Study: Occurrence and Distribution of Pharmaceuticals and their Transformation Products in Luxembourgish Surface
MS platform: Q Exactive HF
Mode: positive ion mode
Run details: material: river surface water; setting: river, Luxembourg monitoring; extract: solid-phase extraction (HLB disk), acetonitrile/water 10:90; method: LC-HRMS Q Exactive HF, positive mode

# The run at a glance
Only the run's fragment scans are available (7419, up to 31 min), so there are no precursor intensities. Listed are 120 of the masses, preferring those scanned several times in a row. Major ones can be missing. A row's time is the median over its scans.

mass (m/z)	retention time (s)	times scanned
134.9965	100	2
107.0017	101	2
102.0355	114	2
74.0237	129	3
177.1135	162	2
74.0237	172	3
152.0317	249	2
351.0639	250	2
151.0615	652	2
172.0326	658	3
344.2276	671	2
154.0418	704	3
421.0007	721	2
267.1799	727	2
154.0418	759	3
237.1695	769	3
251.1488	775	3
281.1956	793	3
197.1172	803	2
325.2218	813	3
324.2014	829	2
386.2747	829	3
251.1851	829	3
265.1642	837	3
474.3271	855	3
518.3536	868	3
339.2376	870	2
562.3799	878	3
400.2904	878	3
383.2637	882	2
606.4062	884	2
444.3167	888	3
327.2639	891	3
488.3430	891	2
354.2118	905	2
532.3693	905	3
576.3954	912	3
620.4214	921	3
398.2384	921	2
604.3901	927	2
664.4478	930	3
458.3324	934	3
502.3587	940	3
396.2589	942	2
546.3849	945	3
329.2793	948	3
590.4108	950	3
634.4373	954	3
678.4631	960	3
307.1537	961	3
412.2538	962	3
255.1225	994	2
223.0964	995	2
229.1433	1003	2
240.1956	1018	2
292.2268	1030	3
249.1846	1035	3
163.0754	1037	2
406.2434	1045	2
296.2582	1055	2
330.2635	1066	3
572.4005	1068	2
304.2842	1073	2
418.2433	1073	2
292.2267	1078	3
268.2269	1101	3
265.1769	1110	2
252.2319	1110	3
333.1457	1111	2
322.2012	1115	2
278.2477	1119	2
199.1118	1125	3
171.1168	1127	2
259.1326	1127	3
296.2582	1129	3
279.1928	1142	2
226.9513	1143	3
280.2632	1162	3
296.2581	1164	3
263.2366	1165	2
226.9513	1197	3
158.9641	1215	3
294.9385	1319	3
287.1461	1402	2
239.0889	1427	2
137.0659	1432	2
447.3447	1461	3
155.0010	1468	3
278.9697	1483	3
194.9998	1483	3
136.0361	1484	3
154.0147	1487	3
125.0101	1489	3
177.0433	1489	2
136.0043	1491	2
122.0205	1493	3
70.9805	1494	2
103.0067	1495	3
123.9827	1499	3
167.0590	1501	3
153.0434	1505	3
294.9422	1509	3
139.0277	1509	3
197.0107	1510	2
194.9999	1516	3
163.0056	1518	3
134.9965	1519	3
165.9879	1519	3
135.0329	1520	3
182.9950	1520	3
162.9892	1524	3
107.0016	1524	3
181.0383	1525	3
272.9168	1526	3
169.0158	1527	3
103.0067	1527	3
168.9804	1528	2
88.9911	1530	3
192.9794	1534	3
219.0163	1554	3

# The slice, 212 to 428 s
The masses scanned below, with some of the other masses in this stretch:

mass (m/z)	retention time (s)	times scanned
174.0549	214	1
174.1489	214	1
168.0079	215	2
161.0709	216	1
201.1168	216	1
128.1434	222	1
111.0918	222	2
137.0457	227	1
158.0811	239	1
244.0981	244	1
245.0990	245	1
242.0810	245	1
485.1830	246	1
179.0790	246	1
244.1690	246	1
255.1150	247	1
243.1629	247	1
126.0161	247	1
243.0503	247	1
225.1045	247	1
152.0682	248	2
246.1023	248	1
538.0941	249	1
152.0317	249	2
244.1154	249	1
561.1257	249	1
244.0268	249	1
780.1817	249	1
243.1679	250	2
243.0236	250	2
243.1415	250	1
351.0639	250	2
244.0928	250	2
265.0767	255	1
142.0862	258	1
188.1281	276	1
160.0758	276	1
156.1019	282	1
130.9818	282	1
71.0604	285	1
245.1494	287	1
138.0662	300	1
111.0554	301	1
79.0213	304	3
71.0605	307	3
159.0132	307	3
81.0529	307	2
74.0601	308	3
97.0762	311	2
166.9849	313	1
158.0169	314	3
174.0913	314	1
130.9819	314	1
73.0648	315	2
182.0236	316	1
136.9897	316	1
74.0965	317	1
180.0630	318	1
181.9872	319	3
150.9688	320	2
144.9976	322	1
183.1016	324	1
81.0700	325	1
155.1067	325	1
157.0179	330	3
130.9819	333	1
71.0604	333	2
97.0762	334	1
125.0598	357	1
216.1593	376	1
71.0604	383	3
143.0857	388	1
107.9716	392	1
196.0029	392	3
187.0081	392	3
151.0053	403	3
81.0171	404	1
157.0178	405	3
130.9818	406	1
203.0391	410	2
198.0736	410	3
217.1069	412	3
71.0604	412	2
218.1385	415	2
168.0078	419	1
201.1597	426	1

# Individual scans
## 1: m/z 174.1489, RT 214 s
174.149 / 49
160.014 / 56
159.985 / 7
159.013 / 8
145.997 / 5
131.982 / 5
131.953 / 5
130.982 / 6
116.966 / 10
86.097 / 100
Likely formula C9H19NO2 ([M+H]+, ion C9H20NO2+). Confidence 0.93.
Peak assignments: 174.149 C9H20NO2+ (precursor); 86.097 C5H12N+ (C4H8O2 lost)

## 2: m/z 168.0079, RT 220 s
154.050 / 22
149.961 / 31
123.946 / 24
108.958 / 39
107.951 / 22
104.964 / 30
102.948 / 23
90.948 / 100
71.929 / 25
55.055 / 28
Likely inorganic or metal-containing ion. Confidence 0.80.

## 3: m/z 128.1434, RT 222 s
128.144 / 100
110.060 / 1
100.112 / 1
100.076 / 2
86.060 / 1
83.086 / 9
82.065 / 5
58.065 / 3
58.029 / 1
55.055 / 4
Likely formula C8H17N ([M+H]+, ion C8H18N+). Confidence 0.93. Likely class: Organonitrogen compounds.
Peak assignments: 128.144 C8H18N+ (precursor); 100.112 C6H14N+ (C2H4 lost); 83.086 C6H11+ (C2H7N lost); 58.065 C3H8N+ (C5H10 lost); 55.055 C4H7+ (C4H11N lost)

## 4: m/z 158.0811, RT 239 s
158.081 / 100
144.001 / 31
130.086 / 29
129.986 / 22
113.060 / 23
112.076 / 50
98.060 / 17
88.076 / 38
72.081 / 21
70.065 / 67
Likely formula C7H11NO3 ([M+H]+, ion C7H12NO3+). Confidence 0.78.
Peak assignments: 158.081 C7H12NO3+ (precursor); 130.086 C6H12NO2+ (CO lost); 113.060 C6H9O2+ (CH3NO lost); 112.076 C6H10NO+ (CH2O2 lost); 98.060 C5H8NO+ (C2H4O2 lost); 88.076 C4H10NO+ (C3H2O2 lost); 72.081 C4H10N+ (C3H2O3 lost); 70.065 C4H8N+ (C3H4O3 lost)

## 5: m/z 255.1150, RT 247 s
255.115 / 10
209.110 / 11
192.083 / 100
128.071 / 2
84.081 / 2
Likely formula C9H16F2N2O4 ([M+H]+, ion C9H17F2N2O4+). Confidence 0.96.
Peak assignments: 255.115 C9H17F2N2O4+ (precursor); 209.110 C8H15F2N2O2+ (CH2O2 lost); 192.083 C8H12F2NO2+ (CH5NO2 lost)
Possible structures for C9H16F2N2O4 [M+H]+ (probability): NC(CCCCNCC(F)(F)C(=O)O)C(=O)O (in silico): 0.12; NC(CCCCC(N)(C(=O)O)C(F)F)C(=O)O (in silico): 0.04; none of these: 0.84

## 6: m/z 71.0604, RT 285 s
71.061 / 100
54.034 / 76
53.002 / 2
[M+H]+ of C3H6N2; a weak lead is Aminopropionitrile, N#CCCN or something close to it. Confidence 0.51.
Peak assignments: 71.061 C3H7N2+ (precursor); 54.034 C3H4N+ (NH3 lost)
Possible structures for C3H6N2 [M+H]+ (probability): Aminopropionitrile, N#CCCN: 0.48; none of these: 0.52

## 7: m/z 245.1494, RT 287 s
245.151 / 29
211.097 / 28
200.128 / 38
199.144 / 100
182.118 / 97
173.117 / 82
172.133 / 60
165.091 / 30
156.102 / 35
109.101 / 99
Likely formula C11H20N2O4 ([M+H]+, ion C11H21N2O4+). Confidence 0.98.
Peak assignments: 245.151 C11H21N2O4+ (precursor); 200.128 C10H18NO3+ (CH3NO lost); 199.144 C10H19N2O2+ (CH2O2 lost); 182.118 C10H16NO2+ (CH5NO2 lost); 173.117 C9H17O3+ (C2H4N2O lost); 172.133 C9H18NO2+ (C2H3NO2 lost); 165.091 C10H13O2+; 156.102 C8H14NO2+ (C3H7NO2 lost); 109.101 C8H13+

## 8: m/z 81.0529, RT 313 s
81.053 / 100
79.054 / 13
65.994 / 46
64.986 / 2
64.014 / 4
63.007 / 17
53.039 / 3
Best ion formula, uncertain: C5H6N+. The selected precursor is its M+1 isotope peak.

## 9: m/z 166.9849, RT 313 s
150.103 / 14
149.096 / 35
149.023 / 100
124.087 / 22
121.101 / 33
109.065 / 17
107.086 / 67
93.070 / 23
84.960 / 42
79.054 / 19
No annotation.

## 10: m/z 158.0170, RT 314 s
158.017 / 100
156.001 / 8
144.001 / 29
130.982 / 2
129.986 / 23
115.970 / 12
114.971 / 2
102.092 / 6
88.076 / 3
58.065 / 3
Likely metal adduct ion. Confidence 0.65.

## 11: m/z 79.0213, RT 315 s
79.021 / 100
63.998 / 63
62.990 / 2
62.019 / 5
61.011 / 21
Dimethyl sulfoxide, C[S+](C)[O-]; C2H6OS, [M+H]+. No standard was run. Confidence 0.90.
Peak assignments: 79.021 C2H7OS+ (precursor); 61.011 C2H5S+ (H2O lost)
Possible structures for C2H6OS [M+H]+ (probability): Dimethyl sulfoxide, C[S+](C)[O-]: 0.90; none of these: 0.10

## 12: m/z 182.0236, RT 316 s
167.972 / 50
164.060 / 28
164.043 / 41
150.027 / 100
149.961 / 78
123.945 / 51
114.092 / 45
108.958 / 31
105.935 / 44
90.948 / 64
Likely iron adduct ion: FeC4H14O4+. Confidence 0.94.

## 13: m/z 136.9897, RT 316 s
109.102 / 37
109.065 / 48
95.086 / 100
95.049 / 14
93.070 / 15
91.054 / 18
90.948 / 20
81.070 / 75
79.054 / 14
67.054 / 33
Precursor loses C2H6O to 90.948.

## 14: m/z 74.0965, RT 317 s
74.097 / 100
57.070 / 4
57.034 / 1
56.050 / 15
Best ion formula, uncertain: C4H12N+.

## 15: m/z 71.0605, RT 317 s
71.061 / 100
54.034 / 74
Likely formula C3H6N2 ([M+H]+, ion C3H7N2+). Confidence 0.98.
Peak assignments: 71.061 C3H7N2+ (precursor); 54.034 C3H4N+ (NH3 lost)
Possible structures for C3H6N2 [M+H]+ (probability): Aminopropionitrile, N#CCCN: 0.41; cyclopropene-1,2-diamine, NC1=C(N)C1: 0.09; 2-methyl-2H-azirin-3-amine, CC1N=C1N: 0.05; none of these: 0.45

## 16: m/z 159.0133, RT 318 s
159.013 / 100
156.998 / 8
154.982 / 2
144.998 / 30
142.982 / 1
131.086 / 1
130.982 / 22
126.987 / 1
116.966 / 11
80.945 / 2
Likely inorganic or metal-containing ion. This scan alone may not settle the call. Confidence 0.77.

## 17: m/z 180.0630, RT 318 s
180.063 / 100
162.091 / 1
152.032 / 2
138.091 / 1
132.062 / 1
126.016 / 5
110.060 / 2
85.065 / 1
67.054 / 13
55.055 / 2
Best ion formula, uncertain: C7H9F3NO+. Confidence 0.54.
Peak assignments: 180.063 C7H9F3NO+ (precursor); 152.032 C5H5F3NO+ (C2H4 lost); 132.062 C6H8F2N+ (CHFO lost); 126.016 C3H3F3NO+ (C4H6 lost); 110.060 C6H8NO+ (CHF3 lost); 85.065 C5H9O+ (C2F3N lost); 67.054 C5H7+; 55.055 C4H7+
Possible structures for C7H8F3NO [M+H]+ (probability): O=C(N1C=CCCC1)C(F)(F)F (in silico): 0.13; none of these: 0.87

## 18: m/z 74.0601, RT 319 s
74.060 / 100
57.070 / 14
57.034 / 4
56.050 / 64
Likely formula C3H7NO ([M+H]+, ion C3H8NO+). Confidence 0.92.
Peak assignments: 74.060 C3H8NO+ (precursor); 57.034 C3H5O+ (NH3 lost); 56.050 C3H6N+ (H2O lost)
Possible structures for C3H7NO [M+H]+ (probability): Aminoacetone, CC(=O)CN: 0.51; none of these: 0.49

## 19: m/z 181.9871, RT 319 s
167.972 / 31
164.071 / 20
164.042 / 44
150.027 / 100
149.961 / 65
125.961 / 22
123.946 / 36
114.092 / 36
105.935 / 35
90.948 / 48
Likely inorganic or metal-containing ion. Confidence 0.80.

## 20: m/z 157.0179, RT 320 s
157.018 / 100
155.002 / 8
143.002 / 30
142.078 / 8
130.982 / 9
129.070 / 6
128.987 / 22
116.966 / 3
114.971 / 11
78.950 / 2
Precursor loses C2H4 to 128.987, C3H6 to 114.971.

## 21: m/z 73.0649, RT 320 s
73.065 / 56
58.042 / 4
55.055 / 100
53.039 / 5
Likely formula C4H8O ([M+H]+, ion C4H9O+). Confidence 0.95.
Peak assignments: 73.065 C4H9O+ (precursor); 55.055 C4H7+ (H2O lost)
Possible structures for C4H8O [M+H]+ (probability): Butanone, CCC(C)=O: 0.47; 2-methylpropanal, CC(C)C=O: 0.11; none of these: 0.42

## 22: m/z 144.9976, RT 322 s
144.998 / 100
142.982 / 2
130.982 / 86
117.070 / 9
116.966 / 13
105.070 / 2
Likely inorganic or metal-containing ion. Confidence 0.80.

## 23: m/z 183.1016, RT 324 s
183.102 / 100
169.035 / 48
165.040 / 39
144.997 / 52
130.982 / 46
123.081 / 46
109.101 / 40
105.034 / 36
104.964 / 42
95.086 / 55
Likely formula C10H14O3 ([M+H]+, ion C10H15O3+). Confidence 0.82.
Peak assignments: 183.102 C10H15O3+ (precursor); 123.081 C8H11O+ (C2H4O2 lost); 109.101 C8H13+ (C2H2O3 lost); 105.034 C7H5O+; 95.086 C7H11+ (C3H4O3 lost)

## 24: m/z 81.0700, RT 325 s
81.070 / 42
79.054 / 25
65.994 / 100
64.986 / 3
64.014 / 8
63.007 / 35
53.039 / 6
Small ions: 79.054 C6H7+, 53.039 C4H5+.

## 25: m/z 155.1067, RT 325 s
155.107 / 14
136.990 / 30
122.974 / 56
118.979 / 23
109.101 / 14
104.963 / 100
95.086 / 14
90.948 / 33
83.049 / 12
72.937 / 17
Likely formula C9H14O2 ([M+H]+, ion C9H15O2+).

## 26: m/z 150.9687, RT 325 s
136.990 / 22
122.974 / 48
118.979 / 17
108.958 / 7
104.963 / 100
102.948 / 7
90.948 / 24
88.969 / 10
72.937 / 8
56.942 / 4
Likely inorganic or metal-containing ion. Confidence 0.80.

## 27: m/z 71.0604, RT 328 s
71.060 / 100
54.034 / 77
[M+H]+ of C3H6N2; a weak lead is Aminopropionitrile, N#CCCN or something close to it. Confidence 0.51.
Peak assignments: 71.060 C3H7N2+ (precursor); 54.034 C3H4N+ (NH3 lost)
Possible structures for C3H6N2 [M+H]+ (probability): Aminopropionitrile, N#CCCN: 0.48; none of these: 0.52

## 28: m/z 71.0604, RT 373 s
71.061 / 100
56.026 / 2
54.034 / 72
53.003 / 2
[M+H]+ of C3H6N2; a weak lead is Aminopropionitrile, N#CCCN or something close to it. Confidence 0.51.
Peak assignments: 71.061 C3H7N2+ (precursor); 54.034 C3H4N+ (NH3 lost)
Possible structures for C3H6N2 [M+H]+ (probability): Aminopropionitrile, N#CCCN: 0.48; none of these: 0.52

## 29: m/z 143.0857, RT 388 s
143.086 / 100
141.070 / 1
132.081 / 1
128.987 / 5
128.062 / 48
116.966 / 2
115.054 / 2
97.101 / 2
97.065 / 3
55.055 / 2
The ion is C11H11+. Confidence 1.00.
Peak assignments: 143.086 C11H11+ (precursor); 128.062 C10H8+•; 55.055 C4H7+ (C7H4 lost)

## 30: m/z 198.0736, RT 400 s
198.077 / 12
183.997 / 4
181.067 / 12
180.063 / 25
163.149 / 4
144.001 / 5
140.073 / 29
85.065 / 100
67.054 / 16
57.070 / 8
Best ion formula, uncertain: C9H12NO4+. Confidence 0.88.
Peak assignments: 198.077 C9H12NO4+ (precursor); 85.065 C5H9O+; 67.054 C5H7+; 57.070 C4H9+

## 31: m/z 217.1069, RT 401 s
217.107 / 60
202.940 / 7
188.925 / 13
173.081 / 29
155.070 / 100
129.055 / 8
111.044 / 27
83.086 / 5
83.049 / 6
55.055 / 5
Likely formula C10H16O5 ([M+H]+, ion C10H17O5+). Confidence 0.81.
Peak assignments: 217.107 C10H17O5+ (precursor); 173.081 C8H13O4+ (C2H4O lost); 155.070 C8H11O3+ (C2H6O2 lost); 129.055 C6H9O3+ (C4H8O2 lost); 111.044 C6H7O2+; 83.086 C6H11+; 83.049 C5H7O+; 55.055 C4H7+
Possible structures (probability): Lactone G (AA-DEG), O=C1CCCCC(=O)OCCOCCO1 as [M+H]+: 0.21; bis(2-hydroxyethyl) hexanedioate, O=C(CCCCC(=O)OCCO)OCCO as [M+H-H2O]+: 0.06; none of these: 0.73

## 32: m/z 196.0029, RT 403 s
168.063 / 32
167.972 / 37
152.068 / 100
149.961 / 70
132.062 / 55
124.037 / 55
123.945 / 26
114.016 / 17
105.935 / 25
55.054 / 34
Likely inorganic or metal-containing ion. This scan alone may not settle the call. Confidence 0.78.

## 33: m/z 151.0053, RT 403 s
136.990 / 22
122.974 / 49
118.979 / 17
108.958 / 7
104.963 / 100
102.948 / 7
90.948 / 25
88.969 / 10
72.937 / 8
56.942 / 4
Likely inorganic or metal-containing ion. Confidence 0.80.

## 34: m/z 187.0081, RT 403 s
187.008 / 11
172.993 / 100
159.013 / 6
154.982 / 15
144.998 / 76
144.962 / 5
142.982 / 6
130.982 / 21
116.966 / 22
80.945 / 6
Precursor loses CH4O to 154.982, C2H2O to 144.998.

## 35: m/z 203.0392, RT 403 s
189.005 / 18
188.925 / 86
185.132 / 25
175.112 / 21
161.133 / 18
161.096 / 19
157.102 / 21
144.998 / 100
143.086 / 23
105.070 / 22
Small ions: 105.070 C8H9+.

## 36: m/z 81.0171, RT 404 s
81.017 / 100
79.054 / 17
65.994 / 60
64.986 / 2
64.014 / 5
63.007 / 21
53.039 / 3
Precursor loses H2O to 63.007.

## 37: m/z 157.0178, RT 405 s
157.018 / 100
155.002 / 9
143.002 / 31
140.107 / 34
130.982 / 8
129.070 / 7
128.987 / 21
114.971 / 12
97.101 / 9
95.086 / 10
Precursor loses C2H4 to 128.987, C3H6 to 114.971.

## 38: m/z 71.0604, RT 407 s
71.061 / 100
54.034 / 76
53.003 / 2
[M+H]+ of C3H6N2; a weak lead is Aminopropionitrile, N#CCCN or something close to it. Confidence 0.51. Likely class: Organonitrogen compounds.
Peak assignments: 71.061 C3H7N2+ (precursor); 54.034 C3H4N+ (NH3 lost)
Possible structures for C3H6N2 [M+H]+ (probability): Aminopropionitrile, N#CCCN: 0.48; none of these: 0.52

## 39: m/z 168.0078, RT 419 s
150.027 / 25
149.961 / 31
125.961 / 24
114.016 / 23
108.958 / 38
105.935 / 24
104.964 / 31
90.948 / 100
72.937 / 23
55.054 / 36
Likely inorganic or metal-containing ion. Confidence 0.80.

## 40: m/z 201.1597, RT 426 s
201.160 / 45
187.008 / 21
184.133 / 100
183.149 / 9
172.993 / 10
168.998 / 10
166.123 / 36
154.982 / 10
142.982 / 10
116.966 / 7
The ion is C10H21N2O2+. Confidence 0.99.
Peak assignments: 201.160 C10H21N2O2+ (precursor); 184.133 C10H18NO2+ (NH3 lost); 183.149 C10H19N2O+ (H2O lost); 166.123 C10H16NO+ (H2O + NH3 lost)

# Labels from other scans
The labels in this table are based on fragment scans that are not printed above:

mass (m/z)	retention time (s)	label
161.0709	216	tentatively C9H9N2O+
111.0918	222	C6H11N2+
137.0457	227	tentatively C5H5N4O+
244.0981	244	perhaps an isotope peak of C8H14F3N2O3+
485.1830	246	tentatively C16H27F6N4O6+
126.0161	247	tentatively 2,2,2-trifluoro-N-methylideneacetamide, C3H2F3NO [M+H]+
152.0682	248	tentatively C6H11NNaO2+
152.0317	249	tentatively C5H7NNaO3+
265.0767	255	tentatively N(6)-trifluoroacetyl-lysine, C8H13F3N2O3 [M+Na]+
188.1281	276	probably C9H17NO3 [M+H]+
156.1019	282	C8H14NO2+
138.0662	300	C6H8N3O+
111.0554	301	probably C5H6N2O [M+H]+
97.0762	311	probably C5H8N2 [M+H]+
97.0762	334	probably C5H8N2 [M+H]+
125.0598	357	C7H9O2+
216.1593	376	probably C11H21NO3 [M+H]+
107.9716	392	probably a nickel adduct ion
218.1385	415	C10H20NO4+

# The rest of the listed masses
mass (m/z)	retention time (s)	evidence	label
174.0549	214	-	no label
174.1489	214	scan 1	probably C9H19NO2 [M+H]+
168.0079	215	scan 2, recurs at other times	probably an inorganic or metal-containing ion (perhaps background, or a peak's tail)
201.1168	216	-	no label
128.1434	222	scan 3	probably C8H17N [M+H]+
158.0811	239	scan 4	probably C7H11NO3 [M+H]+
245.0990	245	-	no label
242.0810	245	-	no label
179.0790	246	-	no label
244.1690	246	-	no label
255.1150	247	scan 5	probably C9H16F2N2O4 [M+H]+
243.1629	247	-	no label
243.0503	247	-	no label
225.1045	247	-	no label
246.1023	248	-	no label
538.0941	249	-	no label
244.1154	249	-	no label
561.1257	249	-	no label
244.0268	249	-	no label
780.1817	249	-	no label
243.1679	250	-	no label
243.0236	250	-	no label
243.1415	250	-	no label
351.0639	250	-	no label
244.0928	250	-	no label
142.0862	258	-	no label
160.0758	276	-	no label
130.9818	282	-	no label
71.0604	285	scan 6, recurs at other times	tentatively Aminopropionitrile or an isomer, C3H6N2 [M+H]+ (perhaps background, or a peak's tail)
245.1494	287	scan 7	probably C11H20N2O4 [M+H]+
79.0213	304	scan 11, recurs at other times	Dimethyl sulfoxide, C2H6OS [M+H]+, usually a lab contaminant (perhaps background, or a peak's tail)
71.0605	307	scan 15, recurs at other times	probably C3H6N2 [M+H]+ (perhaps background, or a peak's tail)
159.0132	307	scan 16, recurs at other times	probably an inorganic or metal-containing ion (perhaps background, or a peak's tail)
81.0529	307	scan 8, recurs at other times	perhaps an isotope peak of C5H6N+ (perhaps background, or a peak's tail)
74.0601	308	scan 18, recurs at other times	probably C3H7NO [M+H]+ (perhaps background, or a peak's tail)
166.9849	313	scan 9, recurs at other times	no label (perhaps background, or a peak's tail)
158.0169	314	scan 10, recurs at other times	probably a metal adduct ion (perhaps background, or a peak's tail)
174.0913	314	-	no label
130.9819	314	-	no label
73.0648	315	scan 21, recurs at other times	probably C4H8O [M+H]+ (perhaps background, or a peak's tail)
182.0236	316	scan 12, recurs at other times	probably an iron adduct ion (perhaps background, or a peak's tail)
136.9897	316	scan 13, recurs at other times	no label (perhaps background, or a peak's tail)
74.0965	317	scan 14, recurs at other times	tentatively C4H12N+ (perhaps background, or a peak's tail)
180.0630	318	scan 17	tentatively C7H9F3NO+
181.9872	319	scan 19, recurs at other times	probably an inorganic or metal-containing ion (perhaps background, or a peak's tail)
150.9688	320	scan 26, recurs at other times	probably an inorganic or metal-containing ion (perhaps background, or a peak's tail)
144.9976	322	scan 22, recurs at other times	probably an inorganic or metal-containing ion (perhaps background, or a peak's tail)
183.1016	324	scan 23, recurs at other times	probably C10H14O3 [M+H]+ (perhaps background, or a peak's tail)
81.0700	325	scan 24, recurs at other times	no label (perhaps background, or a peak's tail)
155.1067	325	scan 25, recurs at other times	probably C9H14O2 [M+H]+ (perhaps background, or a peak's tail)
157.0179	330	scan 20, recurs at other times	no label (perhaps background, or a peak's tail)
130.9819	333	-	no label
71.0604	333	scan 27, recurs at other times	tentatively Aminopropionitrile or an isomer, C3H6N2 [M+H]+ (perhaps background, or a peak's tail)
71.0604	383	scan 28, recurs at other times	tentatively Aminopropionitrile or an isomer, C3H6N2 [M+H]+ (perhaps background, or a peak's tail)
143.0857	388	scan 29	C11H11+
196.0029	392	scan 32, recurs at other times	probably an inorganic or metal-containing ion (perhaps background, or a peak's tail)
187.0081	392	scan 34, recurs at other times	no label (perhaps background, or a peak's tail)
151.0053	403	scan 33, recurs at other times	probably an inorganic or metal-containing ion (perhaps background, or a peak's tail)
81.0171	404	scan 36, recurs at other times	no label (perhaps background, or a peak's tail)
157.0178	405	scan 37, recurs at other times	no label (perhaps background, or a peak's tail)
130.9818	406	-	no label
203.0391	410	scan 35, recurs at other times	no label (perhaps background, or a peak's tail)
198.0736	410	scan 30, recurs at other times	tentatively C9H12NO4+ (perhaps background, or a peak's tail)
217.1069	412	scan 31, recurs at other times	probably C10H16O5 [M+H]+ (perhaps background, or a peak's tail)
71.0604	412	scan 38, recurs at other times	tentatively Aminopropionitrile or an isomer, C3H6N2 [M+H]+ (perhaps background, or a peak's tail)
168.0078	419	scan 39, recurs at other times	probably an inorganic or metal-containing ion (perhaps background, or a peak's tail)
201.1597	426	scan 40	C10H21N2O2+